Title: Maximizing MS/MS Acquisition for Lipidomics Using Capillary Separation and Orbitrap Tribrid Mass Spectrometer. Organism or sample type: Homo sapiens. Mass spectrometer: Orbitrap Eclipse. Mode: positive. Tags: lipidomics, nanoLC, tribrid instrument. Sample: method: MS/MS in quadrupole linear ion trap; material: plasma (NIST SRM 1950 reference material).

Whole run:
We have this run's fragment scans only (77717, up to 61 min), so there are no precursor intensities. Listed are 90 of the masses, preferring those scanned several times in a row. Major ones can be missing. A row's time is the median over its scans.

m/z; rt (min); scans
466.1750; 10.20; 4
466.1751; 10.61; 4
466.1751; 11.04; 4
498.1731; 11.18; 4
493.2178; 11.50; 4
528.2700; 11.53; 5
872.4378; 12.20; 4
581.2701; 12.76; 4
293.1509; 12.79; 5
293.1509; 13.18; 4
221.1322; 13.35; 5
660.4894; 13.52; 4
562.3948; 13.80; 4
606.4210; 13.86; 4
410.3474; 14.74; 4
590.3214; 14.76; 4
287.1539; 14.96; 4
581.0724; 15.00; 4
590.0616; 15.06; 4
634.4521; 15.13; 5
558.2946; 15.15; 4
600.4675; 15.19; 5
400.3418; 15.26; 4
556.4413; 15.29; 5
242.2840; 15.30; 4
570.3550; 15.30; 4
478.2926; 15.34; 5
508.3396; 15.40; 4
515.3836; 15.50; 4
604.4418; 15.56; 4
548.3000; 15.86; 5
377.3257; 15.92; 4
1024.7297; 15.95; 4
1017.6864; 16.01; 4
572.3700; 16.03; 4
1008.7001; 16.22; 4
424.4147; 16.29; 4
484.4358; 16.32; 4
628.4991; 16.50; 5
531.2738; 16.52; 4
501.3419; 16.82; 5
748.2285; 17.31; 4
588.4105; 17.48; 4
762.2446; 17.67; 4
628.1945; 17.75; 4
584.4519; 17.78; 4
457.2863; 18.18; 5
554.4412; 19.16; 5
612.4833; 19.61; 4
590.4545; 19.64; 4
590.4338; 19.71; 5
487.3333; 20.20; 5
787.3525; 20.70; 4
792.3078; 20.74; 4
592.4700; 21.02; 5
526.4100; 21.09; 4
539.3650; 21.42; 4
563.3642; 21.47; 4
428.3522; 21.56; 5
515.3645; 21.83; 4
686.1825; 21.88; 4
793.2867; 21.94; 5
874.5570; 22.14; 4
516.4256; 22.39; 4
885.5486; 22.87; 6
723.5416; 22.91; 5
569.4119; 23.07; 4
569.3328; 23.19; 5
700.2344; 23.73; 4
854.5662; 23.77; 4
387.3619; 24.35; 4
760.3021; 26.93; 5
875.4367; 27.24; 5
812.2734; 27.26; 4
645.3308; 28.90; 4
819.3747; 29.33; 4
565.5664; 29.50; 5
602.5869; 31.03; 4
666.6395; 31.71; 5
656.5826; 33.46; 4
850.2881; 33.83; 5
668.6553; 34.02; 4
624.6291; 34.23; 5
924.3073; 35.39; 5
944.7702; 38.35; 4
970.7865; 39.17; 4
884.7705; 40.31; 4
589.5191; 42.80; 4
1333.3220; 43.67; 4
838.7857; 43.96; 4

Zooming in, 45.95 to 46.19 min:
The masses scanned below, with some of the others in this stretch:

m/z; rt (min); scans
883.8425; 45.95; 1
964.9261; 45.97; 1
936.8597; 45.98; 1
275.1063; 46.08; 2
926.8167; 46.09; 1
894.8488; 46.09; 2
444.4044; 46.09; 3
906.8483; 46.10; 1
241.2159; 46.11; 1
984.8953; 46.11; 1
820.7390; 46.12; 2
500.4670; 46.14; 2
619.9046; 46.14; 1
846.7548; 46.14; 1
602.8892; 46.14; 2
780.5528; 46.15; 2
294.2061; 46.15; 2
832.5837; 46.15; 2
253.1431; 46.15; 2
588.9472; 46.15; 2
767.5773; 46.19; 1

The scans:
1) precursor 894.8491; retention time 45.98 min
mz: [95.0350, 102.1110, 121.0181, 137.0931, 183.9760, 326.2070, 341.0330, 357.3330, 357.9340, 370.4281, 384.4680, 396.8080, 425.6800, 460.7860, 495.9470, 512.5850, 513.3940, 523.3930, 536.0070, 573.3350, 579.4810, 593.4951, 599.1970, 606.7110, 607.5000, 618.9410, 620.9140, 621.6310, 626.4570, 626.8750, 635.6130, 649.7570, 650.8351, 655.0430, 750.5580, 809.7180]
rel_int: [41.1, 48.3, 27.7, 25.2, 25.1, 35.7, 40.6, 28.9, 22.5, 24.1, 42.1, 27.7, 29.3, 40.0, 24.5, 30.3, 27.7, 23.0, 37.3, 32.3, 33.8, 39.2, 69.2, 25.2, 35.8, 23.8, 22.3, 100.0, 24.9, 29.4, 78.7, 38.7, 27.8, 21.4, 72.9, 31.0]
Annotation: Ion formula probably C56H112NO6+. Some main peaks are unassigned, so the spectrum may be mixed.

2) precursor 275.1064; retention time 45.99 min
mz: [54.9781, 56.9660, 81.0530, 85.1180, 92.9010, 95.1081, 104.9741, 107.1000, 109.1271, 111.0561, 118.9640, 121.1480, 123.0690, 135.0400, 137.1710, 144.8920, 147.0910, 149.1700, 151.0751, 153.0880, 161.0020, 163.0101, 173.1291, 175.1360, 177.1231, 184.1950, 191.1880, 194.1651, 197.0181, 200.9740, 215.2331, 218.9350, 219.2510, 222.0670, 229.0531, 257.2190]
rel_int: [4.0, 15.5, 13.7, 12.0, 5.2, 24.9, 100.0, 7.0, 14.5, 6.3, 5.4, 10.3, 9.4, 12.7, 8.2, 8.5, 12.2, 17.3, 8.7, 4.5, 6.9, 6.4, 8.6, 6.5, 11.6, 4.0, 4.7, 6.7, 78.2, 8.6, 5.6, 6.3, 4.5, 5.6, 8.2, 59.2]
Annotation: Not annotated.

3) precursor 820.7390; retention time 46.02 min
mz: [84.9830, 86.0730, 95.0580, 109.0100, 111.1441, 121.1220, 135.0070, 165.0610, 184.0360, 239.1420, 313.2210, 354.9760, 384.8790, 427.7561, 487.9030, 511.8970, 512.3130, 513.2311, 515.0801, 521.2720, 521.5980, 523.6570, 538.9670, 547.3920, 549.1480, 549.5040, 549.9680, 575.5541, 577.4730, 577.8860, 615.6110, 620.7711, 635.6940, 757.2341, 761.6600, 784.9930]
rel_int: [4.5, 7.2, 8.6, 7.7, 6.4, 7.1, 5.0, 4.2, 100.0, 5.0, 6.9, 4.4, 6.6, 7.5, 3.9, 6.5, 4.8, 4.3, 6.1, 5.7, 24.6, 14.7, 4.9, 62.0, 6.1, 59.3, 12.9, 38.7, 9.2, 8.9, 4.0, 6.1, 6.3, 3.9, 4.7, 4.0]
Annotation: Ion formula probably C51H98NO6+.

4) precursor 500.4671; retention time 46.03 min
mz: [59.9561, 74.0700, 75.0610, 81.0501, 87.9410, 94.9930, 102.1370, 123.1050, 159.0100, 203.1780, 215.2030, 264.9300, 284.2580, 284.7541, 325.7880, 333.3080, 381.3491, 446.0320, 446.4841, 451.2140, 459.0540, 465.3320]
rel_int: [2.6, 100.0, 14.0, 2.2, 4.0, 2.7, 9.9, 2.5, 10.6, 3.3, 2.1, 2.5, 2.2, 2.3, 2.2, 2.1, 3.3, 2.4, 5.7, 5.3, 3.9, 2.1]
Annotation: Ion formula probably C30H62NO4+. This scan alone may not settle the call. Some main peaks are unassigned, so the spectrum may be mixed.

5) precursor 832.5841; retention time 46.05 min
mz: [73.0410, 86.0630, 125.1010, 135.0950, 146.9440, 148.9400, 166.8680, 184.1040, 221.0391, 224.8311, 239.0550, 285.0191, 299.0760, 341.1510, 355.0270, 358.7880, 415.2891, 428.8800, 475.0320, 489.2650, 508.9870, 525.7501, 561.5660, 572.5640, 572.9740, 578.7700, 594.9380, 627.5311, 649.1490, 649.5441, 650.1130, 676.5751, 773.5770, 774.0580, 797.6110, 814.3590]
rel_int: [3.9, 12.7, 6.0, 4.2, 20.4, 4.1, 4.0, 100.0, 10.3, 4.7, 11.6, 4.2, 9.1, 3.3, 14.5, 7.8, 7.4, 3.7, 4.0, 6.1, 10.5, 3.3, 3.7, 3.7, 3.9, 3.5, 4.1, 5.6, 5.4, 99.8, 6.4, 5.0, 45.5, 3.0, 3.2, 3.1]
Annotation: Ion formula probably C48H83NO8P+. This scan alone may not settle the call.

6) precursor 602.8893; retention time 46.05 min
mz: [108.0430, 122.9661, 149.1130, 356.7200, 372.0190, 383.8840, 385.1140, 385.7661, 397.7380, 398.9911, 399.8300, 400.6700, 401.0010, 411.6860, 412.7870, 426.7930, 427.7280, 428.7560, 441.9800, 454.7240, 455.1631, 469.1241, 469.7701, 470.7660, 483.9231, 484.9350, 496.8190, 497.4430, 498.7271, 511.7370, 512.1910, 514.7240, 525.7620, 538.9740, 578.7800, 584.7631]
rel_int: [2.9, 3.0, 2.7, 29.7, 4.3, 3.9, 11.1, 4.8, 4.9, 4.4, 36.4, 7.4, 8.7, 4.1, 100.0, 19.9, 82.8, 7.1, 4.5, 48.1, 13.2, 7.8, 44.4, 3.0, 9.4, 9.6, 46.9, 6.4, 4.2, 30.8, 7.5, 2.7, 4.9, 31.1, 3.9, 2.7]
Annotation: Likely inorganic or metal-containing ion.

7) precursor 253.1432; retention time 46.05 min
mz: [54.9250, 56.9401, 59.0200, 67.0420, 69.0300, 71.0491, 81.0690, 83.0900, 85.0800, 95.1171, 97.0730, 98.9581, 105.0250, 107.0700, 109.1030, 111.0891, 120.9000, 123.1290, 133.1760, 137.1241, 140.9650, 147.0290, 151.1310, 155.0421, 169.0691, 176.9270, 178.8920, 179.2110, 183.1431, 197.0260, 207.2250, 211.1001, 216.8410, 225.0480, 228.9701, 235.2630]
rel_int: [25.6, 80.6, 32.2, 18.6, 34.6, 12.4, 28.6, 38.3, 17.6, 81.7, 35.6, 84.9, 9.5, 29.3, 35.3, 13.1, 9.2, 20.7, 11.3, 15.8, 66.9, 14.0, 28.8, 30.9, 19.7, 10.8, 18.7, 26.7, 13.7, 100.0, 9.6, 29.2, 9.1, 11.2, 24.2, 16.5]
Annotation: Not annotated.

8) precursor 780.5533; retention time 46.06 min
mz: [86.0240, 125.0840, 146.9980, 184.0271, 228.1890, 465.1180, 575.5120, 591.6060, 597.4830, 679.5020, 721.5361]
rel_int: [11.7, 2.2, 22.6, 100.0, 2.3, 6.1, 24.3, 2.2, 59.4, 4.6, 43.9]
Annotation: Tentatively the lipid PC 36:5 (C44H79NO8P, [M]+).

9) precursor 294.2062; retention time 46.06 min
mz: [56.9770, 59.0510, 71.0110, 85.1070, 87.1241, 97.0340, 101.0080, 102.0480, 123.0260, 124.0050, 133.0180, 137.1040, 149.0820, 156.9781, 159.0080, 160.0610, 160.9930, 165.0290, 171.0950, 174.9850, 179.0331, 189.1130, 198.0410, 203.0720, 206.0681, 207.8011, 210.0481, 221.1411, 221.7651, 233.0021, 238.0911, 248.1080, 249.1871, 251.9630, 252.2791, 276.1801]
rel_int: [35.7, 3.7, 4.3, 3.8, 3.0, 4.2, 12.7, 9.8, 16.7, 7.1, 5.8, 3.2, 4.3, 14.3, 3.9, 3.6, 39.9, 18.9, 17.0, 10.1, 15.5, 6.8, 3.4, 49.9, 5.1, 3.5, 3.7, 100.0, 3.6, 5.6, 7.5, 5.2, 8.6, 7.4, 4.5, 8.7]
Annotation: The ion is C17H28NO3+. Some main peaks are unassigned, so the spectrum may be mixed.

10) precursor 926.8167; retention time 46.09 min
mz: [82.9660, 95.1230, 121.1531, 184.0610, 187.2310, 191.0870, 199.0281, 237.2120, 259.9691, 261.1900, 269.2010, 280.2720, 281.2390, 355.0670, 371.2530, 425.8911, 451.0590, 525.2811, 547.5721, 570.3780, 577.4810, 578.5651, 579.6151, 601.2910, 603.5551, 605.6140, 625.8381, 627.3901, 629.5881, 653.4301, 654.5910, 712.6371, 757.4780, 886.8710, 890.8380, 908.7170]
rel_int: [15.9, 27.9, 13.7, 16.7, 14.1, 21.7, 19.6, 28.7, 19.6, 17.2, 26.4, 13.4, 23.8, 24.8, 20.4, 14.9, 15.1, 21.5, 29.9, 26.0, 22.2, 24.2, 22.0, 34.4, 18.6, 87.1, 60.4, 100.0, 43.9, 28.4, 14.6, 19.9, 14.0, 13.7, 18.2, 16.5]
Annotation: The ion is C59H108NO6+. Some main peaks are unassigned, so the spectrum may be mixed.

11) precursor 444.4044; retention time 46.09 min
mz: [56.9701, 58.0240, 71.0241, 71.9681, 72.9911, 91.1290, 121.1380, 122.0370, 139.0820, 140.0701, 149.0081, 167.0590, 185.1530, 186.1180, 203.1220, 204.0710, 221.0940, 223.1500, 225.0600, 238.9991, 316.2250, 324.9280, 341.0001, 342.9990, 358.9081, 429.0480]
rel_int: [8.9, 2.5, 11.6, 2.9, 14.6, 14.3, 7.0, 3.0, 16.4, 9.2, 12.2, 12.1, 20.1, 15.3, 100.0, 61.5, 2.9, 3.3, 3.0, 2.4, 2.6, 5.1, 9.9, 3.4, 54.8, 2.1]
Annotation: Ion formula probably C26H54NO4+. Some main peaks are unassigned, so the spectrum may be mixed.

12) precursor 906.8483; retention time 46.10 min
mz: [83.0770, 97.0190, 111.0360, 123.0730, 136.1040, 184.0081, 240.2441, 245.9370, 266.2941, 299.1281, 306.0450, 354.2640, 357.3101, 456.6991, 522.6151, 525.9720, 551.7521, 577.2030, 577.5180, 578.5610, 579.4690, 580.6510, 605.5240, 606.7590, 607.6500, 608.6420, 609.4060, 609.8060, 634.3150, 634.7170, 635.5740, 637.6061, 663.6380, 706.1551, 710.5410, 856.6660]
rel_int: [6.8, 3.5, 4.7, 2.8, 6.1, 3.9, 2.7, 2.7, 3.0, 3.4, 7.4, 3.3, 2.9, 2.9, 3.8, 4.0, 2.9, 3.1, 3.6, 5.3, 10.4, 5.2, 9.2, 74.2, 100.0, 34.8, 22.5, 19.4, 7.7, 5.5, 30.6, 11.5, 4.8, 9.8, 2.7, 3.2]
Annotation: Ion formula probably C57H112NO6+.

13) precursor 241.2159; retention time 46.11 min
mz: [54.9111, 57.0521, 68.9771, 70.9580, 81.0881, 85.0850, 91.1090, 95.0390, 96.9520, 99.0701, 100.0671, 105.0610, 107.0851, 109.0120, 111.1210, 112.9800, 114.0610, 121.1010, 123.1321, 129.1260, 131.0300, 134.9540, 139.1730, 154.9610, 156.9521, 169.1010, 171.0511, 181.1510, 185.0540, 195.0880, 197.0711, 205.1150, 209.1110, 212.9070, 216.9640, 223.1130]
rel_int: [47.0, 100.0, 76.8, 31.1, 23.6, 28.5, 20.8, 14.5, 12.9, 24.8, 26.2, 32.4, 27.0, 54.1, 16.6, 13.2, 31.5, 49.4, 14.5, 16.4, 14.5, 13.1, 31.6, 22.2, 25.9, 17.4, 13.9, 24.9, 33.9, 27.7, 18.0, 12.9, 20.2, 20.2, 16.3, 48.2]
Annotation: No confident match or formula.

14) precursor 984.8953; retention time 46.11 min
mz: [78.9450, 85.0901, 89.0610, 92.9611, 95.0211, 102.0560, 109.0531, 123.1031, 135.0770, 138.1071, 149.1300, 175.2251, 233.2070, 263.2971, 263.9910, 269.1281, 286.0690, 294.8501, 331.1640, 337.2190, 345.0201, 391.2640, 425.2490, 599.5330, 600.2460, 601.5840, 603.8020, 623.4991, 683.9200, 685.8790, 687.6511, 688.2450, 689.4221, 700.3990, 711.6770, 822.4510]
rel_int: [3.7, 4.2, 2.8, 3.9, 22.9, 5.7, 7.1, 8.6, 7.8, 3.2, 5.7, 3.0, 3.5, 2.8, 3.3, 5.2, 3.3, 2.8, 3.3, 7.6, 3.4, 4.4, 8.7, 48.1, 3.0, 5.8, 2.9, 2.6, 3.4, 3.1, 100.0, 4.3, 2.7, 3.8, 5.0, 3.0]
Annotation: Ion formula probably C63H118NO6+.

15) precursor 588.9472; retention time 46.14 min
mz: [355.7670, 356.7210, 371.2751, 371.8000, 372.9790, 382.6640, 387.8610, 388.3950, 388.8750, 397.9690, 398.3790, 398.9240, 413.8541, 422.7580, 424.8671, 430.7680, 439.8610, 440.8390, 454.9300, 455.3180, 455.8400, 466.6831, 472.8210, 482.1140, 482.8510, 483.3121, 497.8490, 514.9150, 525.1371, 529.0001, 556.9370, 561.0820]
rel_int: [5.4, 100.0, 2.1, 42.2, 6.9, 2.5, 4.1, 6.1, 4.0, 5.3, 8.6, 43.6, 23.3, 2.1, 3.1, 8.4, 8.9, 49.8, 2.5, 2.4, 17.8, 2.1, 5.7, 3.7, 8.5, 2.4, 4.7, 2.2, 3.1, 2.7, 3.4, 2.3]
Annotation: Likely inorganic or metal-containing ion.

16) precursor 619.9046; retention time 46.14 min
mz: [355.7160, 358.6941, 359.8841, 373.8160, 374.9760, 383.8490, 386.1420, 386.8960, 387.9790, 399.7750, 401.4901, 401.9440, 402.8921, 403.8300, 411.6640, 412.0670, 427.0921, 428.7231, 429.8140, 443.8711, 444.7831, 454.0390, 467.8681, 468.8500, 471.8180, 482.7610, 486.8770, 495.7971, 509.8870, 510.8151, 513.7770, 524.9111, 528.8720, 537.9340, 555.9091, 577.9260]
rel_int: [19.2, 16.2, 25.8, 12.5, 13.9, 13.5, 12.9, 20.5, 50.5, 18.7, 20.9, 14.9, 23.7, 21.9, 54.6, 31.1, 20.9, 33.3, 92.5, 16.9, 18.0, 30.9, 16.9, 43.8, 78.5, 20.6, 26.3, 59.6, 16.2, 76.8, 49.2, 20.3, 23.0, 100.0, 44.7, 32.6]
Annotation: Likely inorganic or metal-containing ion.

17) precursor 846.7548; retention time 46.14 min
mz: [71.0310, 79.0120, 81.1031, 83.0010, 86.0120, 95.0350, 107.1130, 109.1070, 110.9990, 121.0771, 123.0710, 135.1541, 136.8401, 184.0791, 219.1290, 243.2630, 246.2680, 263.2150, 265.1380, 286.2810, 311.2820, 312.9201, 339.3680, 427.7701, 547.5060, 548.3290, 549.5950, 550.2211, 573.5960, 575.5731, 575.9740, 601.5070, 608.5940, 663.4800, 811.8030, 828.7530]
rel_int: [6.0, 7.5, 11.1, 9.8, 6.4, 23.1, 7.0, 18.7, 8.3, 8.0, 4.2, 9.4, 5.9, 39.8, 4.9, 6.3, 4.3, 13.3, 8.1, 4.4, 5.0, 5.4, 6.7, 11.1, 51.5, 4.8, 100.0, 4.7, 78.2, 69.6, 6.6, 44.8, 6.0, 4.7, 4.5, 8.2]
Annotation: The ion is C53H100NO6+.

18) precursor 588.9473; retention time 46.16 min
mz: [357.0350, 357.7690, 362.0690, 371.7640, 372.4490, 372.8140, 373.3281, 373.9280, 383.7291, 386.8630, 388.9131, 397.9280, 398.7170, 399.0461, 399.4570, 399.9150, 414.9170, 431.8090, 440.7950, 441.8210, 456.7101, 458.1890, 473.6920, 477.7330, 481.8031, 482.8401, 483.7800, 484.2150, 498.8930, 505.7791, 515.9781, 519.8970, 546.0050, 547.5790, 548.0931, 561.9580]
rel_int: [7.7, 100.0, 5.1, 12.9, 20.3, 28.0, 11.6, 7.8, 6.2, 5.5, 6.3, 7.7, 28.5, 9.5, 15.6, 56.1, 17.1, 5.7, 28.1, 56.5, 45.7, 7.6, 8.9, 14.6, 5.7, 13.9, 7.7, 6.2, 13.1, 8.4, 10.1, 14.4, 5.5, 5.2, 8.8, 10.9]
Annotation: Likely inorganic or metal-containing ion.

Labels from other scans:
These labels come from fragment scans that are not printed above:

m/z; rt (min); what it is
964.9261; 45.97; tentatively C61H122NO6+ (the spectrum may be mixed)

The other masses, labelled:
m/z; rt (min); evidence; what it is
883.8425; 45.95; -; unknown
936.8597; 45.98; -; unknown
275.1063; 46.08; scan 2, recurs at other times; unknown (perhaps background, or a peak's tail)
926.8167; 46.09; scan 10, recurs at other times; probably C59H108NO6+ (the spectrum may be mixed) (perhaps background, or a peak's tail)
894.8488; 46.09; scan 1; tentatively C56H112NO6+ (the spectrum may be mixed)
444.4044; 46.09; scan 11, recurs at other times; tentatively C26H54NO4+ (the spectrum may be mixed) (perhaps background, or a peak's tail)
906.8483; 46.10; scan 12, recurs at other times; tentatively C57H112NO6+ (perhaps background, or a peak's tail)
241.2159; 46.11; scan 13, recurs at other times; unknown (perhaps background, or a peak's tail)
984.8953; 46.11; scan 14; tentatively C63H118NO6+
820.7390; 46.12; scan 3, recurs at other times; tentatively C51H98NO6+ (perhaps background, or a peak's tail)
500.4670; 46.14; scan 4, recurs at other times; tentatively C30H62NO4+ (the spectrum may be mixed) (perhaps background, or a peak's tail)
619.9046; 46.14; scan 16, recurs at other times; probably an inorganic or metal-containing ion (perhaps background, or a peak's tail)
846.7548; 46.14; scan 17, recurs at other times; C53H100NO6+ (perhaps background, or a peak's tail)
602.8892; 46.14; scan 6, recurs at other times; probably an inorganic or metal-containing ion (perhaps background, or a peak's tail)
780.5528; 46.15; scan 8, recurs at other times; tentatively PC 36:5, C44H79NO8P [M]+ (perhaps background, or a peak's tail)
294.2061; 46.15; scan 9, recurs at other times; probably C17H28NO3+ (the spectrum may be mixed) (perhaps background, or a peak's tail)
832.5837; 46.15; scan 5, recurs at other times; tentatively C48H83NO8P+ (perhaps background, or a peak's tail)
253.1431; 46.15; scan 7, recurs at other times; unknown (perhaps background, or a peak's tail)
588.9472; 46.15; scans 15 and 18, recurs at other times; probably an inorganic or metal-containing ion (perhaps background, or a peak's tail)
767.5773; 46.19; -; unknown